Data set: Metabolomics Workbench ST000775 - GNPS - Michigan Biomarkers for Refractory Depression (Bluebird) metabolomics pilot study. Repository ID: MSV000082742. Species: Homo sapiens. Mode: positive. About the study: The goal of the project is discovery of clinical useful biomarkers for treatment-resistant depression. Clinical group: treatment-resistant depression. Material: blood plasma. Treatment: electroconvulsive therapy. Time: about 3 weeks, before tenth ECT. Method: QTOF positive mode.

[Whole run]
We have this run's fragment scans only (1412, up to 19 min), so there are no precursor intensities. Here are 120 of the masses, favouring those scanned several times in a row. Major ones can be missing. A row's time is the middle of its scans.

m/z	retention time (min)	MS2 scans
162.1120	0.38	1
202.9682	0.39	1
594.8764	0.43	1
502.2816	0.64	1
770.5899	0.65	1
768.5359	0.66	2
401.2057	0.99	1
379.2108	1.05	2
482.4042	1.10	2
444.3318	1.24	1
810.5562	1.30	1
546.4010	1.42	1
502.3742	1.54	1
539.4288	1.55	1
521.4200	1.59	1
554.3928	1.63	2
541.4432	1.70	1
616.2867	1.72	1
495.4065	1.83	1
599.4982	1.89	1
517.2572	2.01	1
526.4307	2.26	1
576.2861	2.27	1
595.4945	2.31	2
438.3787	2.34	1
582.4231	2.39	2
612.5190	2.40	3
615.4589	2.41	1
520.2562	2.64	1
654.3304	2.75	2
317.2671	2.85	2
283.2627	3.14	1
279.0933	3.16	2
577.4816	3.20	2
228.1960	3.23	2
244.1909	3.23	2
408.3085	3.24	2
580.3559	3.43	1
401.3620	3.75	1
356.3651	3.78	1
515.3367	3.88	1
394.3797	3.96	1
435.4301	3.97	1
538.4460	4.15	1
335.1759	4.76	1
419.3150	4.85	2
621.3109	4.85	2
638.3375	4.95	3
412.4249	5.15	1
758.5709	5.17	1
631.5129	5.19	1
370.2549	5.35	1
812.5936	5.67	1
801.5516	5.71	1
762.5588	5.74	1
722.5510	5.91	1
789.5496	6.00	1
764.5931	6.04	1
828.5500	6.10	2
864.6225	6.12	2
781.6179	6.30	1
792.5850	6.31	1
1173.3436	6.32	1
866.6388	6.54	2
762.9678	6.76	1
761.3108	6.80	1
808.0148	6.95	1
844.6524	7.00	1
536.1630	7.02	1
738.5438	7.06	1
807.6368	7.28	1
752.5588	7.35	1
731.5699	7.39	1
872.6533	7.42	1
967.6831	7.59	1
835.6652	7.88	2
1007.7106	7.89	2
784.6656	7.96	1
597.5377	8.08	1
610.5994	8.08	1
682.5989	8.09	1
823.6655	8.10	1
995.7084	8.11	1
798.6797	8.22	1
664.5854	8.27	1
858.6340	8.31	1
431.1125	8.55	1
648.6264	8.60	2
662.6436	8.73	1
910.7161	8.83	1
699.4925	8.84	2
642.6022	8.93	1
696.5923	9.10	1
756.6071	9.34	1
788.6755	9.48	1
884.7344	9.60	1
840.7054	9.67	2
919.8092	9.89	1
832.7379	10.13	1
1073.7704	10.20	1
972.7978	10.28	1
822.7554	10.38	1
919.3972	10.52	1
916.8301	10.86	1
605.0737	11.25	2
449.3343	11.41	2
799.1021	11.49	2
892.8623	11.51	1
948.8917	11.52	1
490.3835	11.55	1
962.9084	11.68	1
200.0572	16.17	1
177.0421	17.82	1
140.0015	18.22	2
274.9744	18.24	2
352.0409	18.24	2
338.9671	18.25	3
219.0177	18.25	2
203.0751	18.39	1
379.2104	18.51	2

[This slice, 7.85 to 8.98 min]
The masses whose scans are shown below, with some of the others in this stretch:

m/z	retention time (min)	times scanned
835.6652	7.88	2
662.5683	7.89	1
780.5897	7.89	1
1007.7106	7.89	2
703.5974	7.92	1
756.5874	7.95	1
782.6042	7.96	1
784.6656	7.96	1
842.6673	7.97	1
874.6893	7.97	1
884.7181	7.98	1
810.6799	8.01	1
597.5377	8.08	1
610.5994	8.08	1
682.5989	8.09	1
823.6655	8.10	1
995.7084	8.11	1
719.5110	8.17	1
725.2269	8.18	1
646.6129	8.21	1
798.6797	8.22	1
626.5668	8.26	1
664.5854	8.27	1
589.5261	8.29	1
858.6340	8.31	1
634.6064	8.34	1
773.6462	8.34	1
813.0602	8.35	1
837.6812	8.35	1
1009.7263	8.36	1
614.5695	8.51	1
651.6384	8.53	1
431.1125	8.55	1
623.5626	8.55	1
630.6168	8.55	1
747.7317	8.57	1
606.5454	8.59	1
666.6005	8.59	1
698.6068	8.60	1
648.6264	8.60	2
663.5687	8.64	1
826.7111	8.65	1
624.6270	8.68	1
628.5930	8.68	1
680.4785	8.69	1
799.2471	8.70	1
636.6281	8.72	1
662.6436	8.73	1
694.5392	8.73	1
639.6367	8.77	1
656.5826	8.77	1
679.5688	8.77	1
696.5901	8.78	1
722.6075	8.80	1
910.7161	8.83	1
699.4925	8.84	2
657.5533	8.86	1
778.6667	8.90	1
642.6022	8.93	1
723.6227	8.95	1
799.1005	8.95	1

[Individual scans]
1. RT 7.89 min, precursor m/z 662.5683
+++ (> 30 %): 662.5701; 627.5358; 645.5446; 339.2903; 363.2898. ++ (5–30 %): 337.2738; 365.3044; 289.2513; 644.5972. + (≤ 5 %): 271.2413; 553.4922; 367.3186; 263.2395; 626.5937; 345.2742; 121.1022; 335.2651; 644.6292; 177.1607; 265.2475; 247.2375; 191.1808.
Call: DG 38:4, C41H72O5, [M+NH4]+; diacylglycerol by its class-specific fragments.
Annotated peaks: 289.2513 = C20H33O+ | 337.2738 = C21H37O3+ | 339.2903 = C21H39O3+ | 363.2898 = C23H39O3+ | 365.3044 = C23H41O3+ | 627.5358 = C41H71O4+ | 645.5446 = C41H73O5+ | 662.5701 = precursor

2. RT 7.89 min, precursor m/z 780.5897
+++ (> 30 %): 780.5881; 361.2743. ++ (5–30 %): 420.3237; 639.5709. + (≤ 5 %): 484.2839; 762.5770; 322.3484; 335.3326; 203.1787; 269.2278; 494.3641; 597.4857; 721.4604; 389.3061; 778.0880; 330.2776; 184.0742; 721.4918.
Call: C45H83NO7P+; most likely C45H82NO7P as [M+H]+. No structure assigned. Class: Glycerophospholipids.
Annotated peaks: 322.3484 = C22H44N+ | 335.3326 = C23H43O+ | 361.2743 = C23H37O3+ | 420.3237 = C22H47NO4P+ | 484.2839 = C25H43NO6P+ | 639.5709 = C43H75O3+ | 762.5770 = C45H81NO6P+ | 780.5881 = precursor

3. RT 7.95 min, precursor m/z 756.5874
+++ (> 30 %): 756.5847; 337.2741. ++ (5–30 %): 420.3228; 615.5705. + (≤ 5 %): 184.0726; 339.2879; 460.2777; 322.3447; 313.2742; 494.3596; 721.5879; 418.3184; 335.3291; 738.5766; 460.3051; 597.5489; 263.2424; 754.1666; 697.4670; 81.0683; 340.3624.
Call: Neutral losses: C2H8NO4P to 615.5705. Ranked ion formulas (unconfirmed): C41H84NNaO7P+, score 0.51. Top candidate: [M+Na]+ of C41H84NO7P. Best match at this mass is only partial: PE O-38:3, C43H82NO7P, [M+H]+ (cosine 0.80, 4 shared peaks).

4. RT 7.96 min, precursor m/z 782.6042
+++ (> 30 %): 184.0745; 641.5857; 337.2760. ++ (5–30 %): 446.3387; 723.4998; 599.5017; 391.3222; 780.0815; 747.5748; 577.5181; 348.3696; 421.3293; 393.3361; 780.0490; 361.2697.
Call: Formula only (level 4): ion C45H85NO7P+; adduct uncertain.
Annotated peaks: 184.0745 = C5H15NO4P+ | 337.2760 = C21H37O3+ | 391.3222 = C25H43O3+ | 393.3361 = C25H45O3+ | 421.3293 = C26H45O4+ | 446.3387 = C24H49NO4P+ | 577.5181 = C37H69O4+ | 599.5017 = C39H67O4+ | 641.5857 = C43H77O3+ | 747.5748 = C45H80O6P+

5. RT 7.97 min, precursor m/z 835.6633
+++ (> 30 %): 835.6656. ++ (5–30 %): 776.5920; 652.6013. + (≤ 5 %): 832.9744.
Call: [M+Na]+ of SM 42:2;O2, C47H93N2O6P.
Annotated peaks: 776.5920 = C44H84NNaO6P+ | 835.6656 = precursor

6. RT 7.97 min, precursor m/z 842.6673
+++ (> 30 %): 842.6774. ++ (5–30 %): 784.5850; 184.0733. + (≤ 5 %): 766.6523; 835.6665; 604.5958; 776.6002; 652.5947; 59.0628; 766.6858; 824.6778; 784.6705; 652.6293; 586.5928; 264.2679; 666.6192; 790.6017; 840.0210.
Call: Lipid: PC 40:2 (C48H92NO8P, [M+H]+). Only the total of carbons and double bonds is known.
Annotated peaks: 184.0733 = C5H15NO4P+ | 264.2679 = C18H34N+ | 586.5928 = C40H76NO+ | 652.6293 = C41H82NO4+ | 666.6192 = C45H80NO2+ | 776.6002 = C46H83NO6P+ | 784.5850 = C44H83NO8P+

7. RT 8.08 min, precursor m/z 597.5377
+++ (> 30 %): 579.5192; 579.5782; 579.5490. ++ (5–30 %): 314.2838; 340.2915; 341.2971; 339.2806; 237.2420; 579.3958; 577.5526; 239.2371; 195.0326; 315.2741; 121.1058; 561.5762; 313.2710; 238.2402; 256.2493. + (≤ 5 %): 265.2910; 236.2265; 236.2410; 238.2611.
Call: Best ion formula, uncertain: C37H71O5+. What was isolated is the M+2 isotope of that ion.

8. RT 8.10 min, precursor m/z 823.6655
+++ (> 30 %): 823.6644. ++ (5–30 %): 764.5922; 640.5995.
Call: [M+Na]+ of SM 41:1;O2, C46H93N2O6P.
Annotated peaks: 764.5922 = C43H84NNaO6P+ | 823.6644 = precursor

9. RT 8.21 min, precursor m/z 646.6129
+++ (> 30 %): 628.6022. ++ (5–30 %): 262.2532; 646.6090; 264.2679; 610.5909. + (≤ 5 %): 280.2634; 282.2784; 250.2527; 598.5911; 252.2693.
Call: The ion is C42H80NO3+. Class: Sphingolipids.
Annotated peaks: 262.2532 = C18H32N+ | 264.2679 = C18H34N+ | 280.2634 = C18H34NO+ | 610.5909 = C42H76NO+ | 628.6022 = C42H78NO2+ | 646.6090 = precursor

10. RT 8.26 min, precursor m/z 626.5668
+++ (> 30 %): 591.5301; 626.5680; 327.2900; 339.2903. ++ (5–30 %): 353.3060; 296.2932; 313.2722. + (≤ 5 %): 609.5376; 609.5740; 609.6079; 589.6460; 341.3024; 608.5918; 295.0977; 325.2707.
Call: The ion is C38H76NO5+.

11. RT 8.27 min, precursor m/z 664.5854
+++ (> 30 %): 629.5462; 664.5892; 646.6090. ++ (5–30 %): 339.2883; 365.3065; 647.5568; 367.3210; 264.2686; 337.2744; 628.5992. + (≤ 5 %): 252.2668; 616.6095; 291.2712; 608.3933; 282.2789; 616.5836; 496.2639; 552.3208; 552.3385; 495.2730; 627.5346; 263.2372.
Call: DG 38:3, C41H74O5, [M+NH4]+; diacylglycerol by its class-specific fragments. Sum composition; the individual chains are not resolved.
Annotated peaks: 264.2686 = C18H34N+ | 337.2744 = C21H37O3+ | 339.2883 = C21H39O3+ | 365.3065 = C23H41O3+ | 367.3210 = C23H43O3+ | 664.5892 = precursor

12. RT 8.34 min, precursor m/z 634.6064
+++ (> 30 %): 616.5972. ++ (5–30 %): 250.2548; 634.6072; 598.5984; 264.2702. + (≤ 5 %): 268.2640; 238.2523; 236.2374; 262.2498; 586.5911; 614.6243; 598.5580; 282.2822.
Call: The ion is C41H80NO3+.

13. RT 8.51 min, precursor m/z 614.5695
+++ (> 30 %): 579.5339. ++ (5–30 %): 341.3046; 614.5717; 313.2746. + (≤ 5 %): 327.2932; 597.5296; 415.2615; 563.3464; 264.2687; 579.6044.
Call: Best ion formula, uncertain: C37H76NO5+.
Annotated peaks: 313.2746 = C19H37O3+ | 341.3046 = C21H41O3+ | 579.5339 = C37H71O4+ | 614.5717 = precursor

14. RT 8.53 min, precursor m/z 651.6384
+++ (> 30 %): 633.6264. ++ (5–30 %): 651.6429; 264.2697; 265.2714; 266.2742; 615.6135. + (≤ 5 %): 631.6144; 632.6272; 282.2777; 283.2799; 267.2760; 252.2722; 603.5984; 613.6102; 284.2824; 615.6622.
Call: C41H83N2O3+; most likely C41H82N2O3 as [M+H]+. No structure assigned.
Annotated peaks: 264.2697 = C18H34N+ | 633.6264 = C41H81N2O2+ | 651.6429 = precursor
Structure candidates for C41H82N2O3 [M+H]+, most likely first: CCCCCCCCCCCCCC=CC(O)C(CO)NC(=O)CCCCCCCCCCCCCCCCCCCCCCN (in silico) 15% | CCCCCCCCCCCCCC=CC(O)C(CO)NC(=O)NCCCCCCCCCCCCCCCCCCCCCC (in silico) 6% | something else 79%

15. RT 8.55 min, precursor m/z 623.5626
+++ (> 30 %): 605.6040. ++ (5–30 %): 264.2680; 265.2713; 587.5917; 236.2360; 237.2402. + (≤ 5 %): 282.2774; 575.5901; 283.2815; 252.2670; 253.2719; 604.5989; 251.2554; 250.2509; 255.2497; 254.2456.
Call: The ion is C39H75O5+. Some main peaks are unassigned, so the spectrum may be mixed.

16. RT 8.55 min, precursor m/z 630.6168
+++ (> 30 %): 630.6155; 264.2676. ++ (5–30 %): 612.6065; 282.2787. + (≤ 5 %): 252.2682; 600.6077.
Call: The ion is C42H80NO2+. Class: Sphingolipids.
Annotated peaks: 252.2682 = C17H34N+ | 264.2676 = C18H34N+ | 282.2787 = C18H36NO+ | 600.6077 = C41H78NO+ | 612.6065 = C42H78NO+ | 630.6155 = precursor

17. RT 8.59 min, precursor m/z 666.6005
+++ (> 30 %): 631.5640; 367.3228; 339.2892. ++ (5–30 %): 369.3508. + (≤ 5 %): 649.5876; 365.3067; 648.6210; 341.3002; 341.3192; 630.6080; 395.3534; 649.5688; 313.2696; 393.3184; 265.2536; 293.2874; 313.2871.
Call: The fragments point to diacylglycerol: DG 18:1_20:1, C41H76O5, [M+NH4]+. Chain lengths come from the fragments; sn-positions and double-bond positions are open.
Annotated peaks: 339.2892 = C21H39O3+ | 367.3228 = C23H43O3+ | 631.5640 = C41H75O4+

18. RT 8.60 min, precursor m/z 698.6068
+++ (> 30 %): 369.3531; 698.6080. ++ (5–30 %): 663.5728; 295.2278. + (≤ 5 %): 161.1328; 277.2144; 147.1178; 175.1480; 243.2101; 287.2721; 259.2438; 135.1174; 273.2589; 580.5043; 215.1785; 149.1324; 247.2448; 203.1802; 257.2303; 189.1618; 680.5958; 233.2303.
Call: C45H80NO4+; most likely C45H76O4 as [M+NH4]+. No structure assigned. Class: Steroids and steroid derivatives.
Annotated peaks: 295.2278 = C18H31O3+ | 369.3531 = C27H45+ | 663.5728 = C45H75O3+ | 698.6080 = precursor

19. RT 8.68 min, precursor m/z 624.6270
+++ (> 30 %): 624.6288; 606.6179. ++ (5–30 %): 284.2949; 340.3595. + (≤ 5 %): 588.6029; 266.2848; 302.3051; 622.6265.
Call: [M+H]+ of Cer 40:0;O2, C40H81NO3; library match, given at the level the spectrum supports. Sum composition; the individual chains are not resolved. (ceramide).
Annotated peaks: 266.2848 = C18H36N+ | 284.2949 = C18H38NO+ | 302.3051 = C18H40NO2+ | 340.3595 = C22H46NO+ | 606.6179 = C40H80NO2+

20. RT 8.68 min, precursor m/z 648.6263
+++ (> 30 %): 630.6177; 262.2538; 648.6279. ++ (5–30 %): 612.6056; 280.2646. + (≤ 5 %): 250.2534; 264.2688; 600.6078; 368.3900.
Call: C42H82NO3+; most likely C42H81NO3 as [M+H]+. No structure assigned. Class: Sphingolipids.
Annotated peaks: 262.2538 = C18H32N+ | 280.2646 = C18H34NO+ | 612.6056 = C42H78NO+ | 630.6177 = C42H80NO2+ | 648.6279 = precursor

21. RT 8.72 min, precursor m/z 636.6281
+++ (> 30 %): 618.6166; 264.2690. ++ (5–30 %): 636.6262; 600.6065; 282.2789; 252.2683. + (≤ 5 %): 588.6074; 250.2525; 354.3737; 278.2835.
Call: Cer 18:1;O2/23:0, C41H81NO3, [M+H]+; ceramide by its class-specific fragments. Double-bond positions are not determined.
Annotated peaks: 252.2683 = C17H34N+ | 264.2690 = C18H34N+ | 282.2789 = C18H36NO+ | 600.6065 = C41H78NO+ | 618.6166 = C41H80NO2+ | 636.6262 = precursor

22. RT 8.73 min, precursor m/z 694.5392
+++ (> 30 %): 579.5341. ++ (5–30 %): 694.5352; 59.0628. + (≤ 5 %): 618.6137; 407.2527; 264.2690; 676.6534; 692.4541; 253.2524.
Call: Best ion formula, uncertain: C37H77NO8P+. This ion alone may not settle the call.

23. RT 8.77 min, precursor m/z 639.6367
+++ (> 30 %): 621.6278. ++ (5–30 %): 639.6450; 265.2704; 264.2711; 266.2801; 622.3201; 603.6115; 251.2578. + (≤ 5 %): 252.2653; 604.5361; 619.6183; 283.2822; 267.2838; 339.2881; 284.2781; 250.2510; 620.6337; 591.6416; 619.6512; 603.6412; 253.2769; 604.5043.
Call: Neutral losses: H2O to 621.6278. Ranked ion formulas (unconfirmed): C40H83N2O3+, score 0.88. Top candidate: [M+H]+ of C40H82N2O3. Assuming C40H83N2O3+: fragment formulas: 621.6278 C40H81N2O2+, 264.2711 C18H34N+.

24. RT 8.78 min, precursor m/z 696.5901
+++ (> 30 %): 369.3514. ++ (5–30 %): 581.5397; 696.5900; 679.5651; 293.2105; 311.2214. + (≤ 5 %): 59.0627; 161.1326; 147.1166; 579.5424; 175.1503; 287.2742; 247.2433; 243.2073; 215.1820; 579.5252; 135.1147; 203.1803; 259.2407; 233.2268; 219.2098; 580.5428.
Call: The ion is C45H78NO4+. Class: Steroids and steroid derivatives.
Annotated peaks: 293.2105 = C18H29O3+ | 311.2214 = C18H31O4+ | 369.3514 = C27H45+ | 679.5651 = C45H75O4+ | 696.5900 = precursor

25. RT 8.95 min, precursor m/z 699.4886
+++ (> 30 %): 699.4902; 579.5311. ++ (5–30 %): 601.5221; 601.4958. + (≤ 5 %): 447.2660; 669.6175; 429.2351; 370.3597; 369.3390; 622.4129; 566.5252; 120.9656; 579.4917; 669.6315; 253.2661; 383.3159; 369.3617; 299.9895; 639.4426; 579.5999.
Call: C37H73NaO8P+; most likely C37H73O8P as [M+Na]+. No structure assigned. Class: Glycerophospholipids.
Annotated peaks: 369.3390 = C23H45O3+ | 579.5311 = C35H72NaO4+ | 601.5221 = C37H70NaO4+ | 699.4902 = precursor

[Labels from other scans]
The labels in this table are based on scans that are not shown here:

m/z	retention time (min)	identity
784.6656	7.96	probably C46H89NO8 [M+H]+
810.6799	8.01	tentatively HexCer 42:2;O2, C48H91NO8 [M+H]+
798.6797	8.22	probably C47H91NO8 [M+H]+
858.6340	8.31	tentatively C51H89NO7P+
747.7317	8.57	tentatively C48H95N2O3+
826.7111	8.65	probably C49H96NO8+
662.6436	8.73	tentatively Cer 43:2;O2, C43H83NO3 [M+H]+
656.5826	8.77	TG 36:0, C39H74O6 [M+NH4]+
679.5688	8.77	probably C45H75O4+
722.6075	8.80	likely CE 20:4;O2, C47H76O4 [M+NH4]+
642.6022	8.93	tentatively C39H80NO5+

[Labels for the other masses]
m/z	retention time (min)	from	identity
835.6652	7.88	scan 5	SM 42:2;O2, C47H93N2O6P [M+Na]+
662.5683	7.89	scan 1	DG 38:4, C41H72O5 [M+NH4]+
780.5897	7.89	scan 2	probably C45H82NO7P [M+H]+
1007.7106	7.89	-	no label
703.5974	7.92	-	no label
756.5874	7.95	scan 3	no label
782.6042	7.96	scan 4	C45H85NO7P+
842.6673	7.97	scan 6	PC 40:2, C48H92NO8P [M+H]+
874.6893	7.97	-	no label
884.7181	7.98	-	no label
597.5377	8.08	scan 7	perhaps an isotope peak of C37H71O5+
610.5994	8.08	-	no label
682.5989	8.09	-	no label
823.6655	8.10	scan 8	SM 41:1;O2, C46H93N2O6P [M+Na]+
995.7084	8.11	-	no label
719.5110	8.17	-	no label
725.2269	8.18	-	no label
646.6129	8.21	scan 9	C42H80NO3+
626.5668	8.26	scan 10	probably C38H76NO5+
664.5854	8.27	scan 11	DG 38:3, C41H74O5 [M+NH4]+
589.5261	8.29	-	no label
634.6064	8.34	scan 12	probably C41H80NO3+
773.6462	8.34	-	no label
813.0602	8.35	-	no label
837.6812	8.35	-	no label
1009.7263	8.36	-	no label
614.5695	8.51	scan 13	tentatively C37H76NO5+
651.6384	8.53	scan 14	probably C41H82N2O3 [M+H]+
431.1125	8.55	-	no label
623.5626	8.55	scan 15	probably C39H75O5+ (the spectrum may be mixed)
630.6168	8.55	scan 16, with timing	probably [M+H-H2O]+ of the molecule that gives 648.6264 (C42H81NO3)
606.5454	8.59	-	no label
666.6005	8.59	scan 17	DG 18:1_20:1, C41H76O5 [M+NH4]+
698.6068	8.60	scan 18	probably C45H76O4 [M+NH4]+
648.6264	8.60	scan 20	probably C42H81NO3 [M+H]+
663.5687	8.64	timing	probably [M+H-H2O]+ of the molecule that gives 698.6068 (C45H76O4)
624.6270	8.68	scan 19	putatively Cer 40:0;O2, C40H81NO3 [M+H]+
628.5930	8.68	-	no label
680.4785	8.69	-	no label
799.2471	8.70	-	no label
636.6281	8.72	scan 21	Cer 18:1;O2/23:0, C41H81NO3 [M+H]+
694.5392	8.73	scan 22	tentatively C37H77NO8P+
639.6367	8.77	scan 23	no label
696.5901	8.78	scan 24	C45H78NO4+
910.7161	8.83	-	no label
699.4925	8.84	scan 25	probably C37H73O8P [M+Na]+
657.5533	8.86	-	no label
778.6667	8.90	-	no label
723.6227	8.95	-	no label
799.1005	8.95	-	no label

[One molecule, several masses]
- At 8.60 min, 2 masses probably come from one molecule, C45H76O4: 698.6068 [M+NH4]+ and 663.5687 [M+H-H2O]+.
- At 8.60 min, 2 masses probably come from one molecule, C42H81NO3: 648.6264 [M+H]+ and 630.6168 [M+H-H2O]+.